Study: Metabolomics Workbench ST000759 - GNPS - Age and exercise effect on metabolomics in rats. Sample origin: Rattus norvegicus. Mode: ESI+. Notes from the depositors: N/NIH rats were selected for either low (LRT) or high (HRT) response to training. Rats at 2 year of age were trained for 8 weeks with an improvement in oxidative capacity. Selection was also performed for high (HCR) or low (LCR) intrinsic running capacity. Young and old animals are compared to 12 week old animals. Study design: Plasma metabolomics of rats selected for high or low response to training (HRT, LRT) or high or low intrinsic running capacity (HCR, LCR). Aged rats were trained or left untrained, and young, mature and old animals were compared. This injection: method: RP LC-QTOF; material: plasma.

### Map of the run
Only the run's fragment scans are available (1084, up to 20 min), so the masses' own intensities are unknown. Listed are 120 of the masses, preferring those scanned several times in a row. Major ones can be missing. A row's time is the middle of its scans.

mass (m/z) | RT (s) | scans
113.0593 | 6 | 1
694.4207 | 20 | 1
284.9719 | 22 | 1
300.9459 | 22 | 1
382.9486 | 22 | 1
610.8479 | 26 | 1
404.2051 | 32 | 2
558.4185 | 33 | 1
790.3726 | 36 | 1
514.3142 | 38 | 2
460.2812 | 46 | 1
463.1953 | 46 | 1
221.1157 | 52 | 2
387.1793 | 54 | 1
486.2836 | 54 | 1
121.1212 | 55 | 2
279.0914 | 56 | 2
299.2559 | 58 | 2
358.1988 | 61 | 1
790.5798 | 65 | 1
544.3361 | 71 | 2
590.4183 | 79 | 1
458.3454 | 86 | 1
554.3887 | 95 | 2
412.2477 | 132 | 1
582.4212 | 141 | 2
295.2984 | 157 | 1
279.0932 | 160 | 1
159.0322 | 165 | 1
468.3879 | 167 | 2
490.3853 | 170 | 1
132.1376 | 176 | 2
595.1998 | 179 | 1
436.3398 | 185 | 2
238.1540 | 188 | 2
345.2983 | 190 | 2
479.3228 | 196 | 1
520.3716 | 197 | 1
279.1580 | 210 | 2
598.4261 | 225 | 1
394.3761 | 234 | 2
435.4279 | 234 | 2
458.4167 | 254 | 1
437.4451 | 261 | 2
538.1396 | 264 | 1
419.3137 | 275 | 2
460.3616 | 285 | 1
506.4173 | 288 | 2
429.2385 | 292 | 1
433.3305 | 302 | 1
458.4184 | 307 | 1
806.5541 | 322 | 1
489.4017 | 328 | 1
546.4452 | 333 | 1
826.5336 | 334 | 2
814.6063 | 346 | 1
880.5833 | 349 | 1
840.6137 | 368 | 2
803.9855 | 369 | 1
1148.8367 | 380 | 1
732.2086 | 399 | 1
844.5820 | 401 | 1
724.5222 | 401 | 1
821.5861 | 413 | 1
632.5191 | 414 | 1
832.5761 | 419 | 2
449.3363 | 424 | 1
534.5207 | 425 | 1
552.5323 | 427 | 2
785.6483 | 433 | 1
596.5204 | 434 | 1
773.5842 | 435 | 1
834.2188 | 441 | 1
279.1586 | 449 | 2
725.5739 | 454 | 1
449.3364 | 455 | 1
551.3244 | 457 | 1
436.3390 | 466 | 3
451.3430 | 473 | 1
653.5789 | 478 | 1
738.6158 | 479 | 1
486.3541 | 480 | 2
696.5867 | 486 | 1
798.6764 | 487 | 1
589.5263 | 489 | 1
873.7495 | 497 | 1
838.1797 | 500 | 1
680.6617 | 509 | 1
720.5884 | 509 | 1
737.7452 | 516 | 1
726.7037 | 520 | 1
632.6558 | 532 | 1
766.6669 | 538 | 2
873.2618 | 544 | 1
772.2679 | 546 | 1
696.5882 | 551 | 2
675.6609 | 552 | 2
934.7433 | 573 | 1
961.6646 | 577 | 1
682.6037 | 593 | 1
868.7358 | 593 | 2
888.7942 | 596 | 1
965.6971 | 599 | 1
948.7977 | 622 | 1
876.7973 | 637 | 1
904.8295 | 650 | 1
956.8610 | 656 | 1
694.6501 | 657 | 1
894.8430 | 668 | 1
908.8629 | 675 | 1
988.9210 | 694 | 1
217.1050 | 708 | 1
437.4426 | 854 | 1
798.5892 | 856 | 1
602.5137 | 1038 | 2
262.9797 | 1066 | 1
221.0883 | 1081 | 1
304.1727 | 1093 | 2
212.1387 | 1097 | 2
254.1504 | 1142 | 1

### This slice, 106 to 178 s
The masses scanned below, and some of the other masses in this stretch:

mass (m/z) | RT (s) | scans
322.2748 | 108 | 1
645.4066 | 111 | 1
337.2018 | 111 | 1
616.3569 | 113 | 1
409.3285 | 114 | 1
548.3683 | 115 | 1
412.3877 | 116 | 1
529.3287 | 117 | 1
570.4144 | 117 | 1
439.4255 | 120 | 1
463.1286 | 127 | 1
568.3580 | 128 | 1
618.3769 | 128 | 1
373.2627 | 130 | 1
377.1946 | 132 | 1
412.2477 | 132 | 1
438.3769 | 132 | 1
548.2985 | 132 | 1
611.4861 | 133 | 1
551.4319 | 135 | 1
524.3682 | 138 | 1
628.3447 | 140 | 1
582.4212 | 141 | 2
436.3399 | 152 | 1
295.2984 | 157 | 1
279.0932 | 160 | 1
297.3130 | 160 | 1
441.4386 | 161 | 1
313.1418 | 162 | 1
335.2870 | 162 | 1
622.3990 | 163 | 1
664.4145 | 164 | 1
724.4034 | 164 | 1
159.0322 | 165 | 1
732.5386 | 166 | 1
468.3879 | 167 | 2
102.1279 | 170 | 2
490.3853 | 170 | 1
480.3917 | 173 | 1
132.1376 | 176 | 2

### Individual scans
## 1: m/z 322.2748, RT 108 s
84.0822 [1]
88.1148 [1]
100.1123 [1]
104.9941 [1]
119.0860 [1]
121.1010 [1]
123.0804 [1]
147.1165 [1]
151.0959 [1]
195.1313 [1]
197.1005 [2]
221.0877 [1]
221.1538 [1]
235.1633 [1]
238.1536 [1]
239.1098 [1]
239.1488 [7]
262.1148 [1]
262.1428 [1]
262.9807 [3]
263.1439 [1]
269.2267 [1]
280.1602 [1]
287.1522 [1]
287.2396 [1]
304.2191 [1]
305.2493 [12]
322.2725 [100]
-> Tentative composition C20H36NO2+. This scan alone may not settle the call.

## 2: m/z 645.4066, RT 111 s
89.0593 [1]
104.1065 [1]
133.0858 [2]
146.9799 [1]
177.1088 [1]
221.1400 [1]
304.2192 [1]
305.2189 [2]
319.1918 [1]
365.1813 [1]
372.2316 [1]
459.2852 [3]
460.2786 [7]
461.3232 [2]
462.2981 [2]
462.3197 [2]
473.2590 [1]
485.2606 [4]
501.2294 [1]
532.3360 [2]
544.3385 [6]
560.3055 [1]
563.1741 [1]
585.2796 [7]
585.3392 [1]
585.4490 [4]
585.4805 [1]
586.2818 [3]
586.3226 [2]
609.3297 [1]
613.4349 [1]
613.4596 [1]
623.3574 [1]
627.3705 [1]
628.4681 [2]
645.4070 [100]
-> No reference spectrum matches. No confident formula. By mass alone: 104.1065 C5H14NO+, 89.0593 C4H9O2+.

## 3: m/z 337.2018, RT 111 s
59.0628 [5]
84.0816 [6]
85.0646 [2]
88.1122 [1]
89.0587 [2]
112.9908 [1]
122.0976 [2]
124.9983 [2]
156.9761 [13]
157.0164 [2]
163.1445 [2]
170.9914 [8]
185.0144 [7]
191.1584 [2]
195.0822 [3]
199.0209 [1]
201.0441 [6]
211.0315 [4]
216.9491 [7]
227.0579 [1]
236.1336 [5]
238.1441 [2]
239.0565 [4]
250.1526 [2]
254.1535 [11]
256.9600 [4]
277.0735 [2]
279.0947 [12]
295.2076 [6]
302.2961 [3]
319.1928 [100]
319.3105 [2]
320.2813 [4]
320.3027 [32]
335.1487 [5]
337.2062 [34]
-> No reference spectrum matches. No confident formula. Precursor loses H2O to 319.1928. By mass alone: 84.0816 C5H10N+.

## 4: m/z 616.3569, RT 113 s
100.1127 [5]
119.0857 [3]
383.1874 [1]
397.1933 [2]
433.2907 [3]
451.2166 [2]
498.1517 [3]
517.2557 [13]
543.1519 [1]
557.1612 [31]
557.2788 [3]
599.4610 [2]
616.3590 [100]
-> Tentative composition C29H56NNaO9P+. This ion alone may not settle the call.

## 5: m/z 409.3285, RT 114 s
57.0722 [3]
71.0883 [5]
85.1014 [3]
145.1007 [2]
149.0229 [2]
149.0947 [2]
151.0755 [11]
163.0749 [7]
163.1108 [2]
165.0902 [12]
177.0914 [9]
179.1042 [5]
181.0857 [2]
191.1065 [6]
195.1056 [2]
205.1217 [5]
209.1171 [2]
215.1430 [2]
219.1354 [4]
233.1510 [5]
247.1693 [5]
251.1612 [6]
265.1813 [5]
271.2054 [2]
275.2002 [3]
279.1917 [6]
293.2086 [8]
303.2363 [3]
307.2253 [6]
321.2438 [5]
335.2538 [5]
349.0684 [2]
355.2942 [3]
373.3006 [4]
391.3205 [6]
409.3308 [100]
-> Tentative composition C25H45O4+. This scan alone may not settle the call. (p = 0.82).
Peak formulas, by exact mass:
  85.1014 C6H13+
  145.1007 C11H13+
  149.0947 C10H13O+
  151.0755 C9H11O2+
  163.0749 C10H11O2+
  163.1108 C11H15O+
  165.0902 C10H13O2+
  177.0914 C11H13O2+
  181.0857 C10H13O3+
  191.1065 C12H15O2+
  205.1217 C13H17O2+
  209.1171 C12H17O3+
  215.1430 C15H19O+
  265.1813 C16H25O3+
  293.2086 C18H29O3+
  307.2253 C19H31O3+
  321.2438 C20H33O3+
  391.3205 C25H43O3+
  409.3308 C25H45O4+ (precursor)

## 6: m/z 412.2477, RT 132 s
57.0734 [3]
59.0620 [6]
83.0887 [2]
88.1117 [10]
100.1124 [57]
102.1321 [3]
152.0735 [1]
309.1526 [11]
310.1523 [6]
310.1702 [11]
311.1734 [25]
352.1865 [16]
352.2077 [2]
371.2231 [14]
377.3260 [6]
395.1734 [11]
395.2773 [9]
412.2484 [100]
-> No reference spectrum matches. No confident formula. By mass alone: 100.1124 C6H14N+, 88.1117 C5H14N+.

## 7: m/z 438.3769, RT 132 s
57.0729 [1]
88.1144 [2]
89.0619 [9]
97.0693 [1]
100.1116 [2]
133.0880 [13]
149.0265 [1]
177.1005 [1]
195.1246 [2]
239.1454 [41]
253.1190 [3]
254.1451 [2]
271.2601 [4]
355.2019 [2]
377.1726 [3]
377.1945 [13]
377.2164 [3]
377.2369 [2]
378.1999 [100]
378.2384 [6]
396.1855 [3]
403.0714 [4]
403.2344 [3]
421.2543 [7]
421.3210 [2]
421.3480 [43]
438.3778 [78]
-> Composition C23H52NO6+; not identified further. This scan alone may not settle the call.

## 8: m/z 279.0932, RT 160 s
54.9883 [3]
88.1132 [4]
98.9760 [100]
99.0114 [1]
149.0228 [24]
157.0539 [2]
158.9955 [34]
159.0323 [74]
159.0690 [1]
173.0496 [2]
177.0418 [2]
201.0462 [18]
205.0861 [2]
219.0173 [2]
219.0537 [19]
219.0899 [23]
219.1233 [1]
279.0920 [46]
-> Likely metal adduct ion. (p = 0.62)

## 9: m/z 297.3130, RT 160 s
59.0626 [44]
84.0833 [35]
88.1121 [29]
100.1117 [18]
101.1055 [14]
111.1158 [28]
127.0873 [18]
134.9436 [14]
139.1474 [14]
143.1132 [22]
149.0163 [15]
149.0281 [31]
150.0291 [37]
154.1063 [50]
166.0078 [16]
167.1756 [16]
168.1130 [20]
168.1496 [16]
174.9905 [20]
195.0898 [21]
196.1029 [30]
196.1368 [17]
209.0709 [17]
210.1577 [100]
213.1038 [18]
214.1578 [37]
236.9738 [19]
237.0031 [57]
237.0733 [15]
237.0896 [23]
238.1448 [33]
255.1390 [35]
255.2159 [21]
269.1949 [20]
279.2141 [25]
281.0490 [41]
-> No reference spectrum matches. No confident formula. By mass alone: 139.1474 C10H19+, 111.1158 C8H15+, 88.1121 C5H14N+.

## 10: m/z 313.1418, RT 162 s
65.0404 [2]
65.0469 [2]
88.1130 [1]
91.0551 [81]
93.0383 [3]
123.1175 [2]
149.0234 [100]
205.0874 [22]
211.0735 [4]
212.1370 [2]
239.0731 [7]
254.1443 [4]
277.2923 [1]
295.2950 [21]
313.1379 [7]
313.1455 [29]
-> Likely Benzyl butyl phthalate, CCCCOC(=O)c1ccccc1C(=O)OCc1ccccc1 or a close isomer (C19H20O4, [M+H]+). (p = 0.80).
Structure candidates for C19H20O4 [M+H]+, most likely first:
  44% Benzyl butyl phthalate, CCCCOC(=O)c1ccccc1C(=O)OCc1ccccc1
  56% other
Peak formulas, by exact mass:
  91.0551 C7H7+
  149.0234 C8H5O3+
  313.1455 C19H21O4+ (precursor)

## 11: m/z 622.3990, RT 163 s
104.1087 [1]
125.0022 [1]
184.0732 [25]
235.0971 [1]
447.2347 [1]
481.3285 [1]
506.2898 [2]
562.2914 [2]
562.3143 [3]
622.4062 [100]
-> C31H61NO9P+; most likely C31H60NO9P as [M+H]+. No structure assigned. (p = 0.75).
Peak formulas, by exact mass:
  184.0732 C5H15NO4P+
  506.2898 C24H45NO8P+
  622.4062 C31H61NO9P+ (precursor)

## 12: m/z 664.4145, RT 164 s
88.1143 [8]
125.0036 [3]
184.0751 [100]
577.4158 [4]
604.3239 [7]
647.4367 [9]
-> A weak lead: PS 27:1, C33H62NO10P, [M+H]+. (p = 0.61).
Peak formulas, by exact mass:
  184.0751 C12H10NO+

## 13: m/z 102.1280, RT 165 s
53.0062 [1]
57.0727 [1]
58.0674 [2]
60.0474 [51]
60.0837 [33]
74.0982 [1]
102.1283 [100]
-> Tentative composition C6H16N+.

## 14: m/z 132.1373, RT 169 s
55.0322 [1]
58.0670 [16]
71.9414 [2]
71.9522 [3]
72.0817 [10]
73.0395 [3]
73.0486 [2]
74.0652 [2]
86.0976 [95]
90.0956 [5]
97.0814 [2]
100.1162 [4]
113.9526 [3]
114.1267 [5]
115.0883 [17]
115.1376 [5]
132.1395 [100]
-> Tentative composition C7H18NO+. This spectrum alone may not be enough to confirm it.

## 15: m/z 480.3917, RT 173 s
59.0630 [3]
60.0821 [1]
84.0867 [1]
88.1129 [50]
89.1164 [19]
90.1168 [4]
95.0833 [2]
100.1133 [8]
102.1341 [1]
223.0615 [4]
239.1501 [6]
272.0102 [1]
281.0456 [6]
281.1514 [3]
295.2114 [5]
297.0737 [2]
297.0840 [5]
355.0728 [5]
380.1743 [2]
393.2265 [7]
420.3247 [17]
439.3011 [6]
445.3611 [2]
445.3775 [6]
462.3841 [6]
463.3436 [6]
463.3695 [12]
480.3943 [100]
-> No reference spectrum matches. No confident formula. Precursor loses H2O to 462.3841. By mass alone: 88.1129 C5H14N+.

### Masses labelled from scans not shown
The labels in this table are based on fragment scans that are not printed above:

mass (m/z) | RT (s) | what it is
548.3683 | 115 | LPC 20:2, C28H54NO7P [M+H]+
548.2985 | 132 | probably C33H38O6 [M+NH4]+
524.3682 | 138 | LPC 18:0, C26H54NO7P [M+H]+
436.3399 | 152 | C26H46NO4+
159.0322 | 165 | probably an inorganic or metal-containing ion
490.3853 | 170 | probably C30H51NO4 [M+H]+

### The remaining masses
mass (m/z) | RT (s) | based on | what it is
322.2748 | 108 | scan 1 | tentatively C20H36NO2+
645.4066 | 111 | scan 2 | unknown
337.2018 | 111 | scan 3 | unknown
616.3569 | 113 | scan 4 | tentatively C29H56NNaO9P+
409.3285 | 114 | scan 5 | tentatively C25H45O4+
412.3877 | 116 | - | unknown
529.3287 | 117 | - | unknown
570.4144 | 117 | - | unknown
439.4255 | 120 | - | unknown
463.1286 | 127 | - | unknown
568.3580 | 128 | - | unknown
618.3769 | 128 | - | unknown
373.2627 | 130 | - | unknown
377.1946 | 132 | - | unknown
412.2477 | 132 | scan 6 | unknown
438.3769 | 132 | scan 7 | probably C23H52NO6+
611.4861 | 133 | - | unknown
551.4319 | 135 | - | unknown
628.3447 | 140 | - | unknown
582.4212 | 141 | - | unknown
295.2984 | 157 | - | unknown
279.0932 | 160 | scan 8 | probably a metal adduct ion
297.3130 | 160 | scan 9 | unknown
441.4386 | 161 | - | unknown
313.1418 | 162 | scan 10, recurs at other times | likely Benzyl butyl phthalate or an isomer, C19H20O4 [M+H]+, usually a lab contaminant (perhaps background, or a peak's tail)
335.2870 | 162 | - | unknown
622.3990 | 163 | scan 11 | probably C31H60NO9P [M+H]+
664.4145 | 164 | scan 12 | tentatively PS 27:1, C33H62NO10P [M+H]+
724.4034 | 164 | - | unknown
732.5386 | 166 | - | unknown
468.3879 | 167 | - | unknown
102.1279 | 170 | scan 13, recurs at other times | tentatively C6H16N+ (perhaps background, or a peak's tail)
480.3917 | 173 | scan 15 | unknown
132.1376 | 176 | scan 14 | tentatively C7H18NO+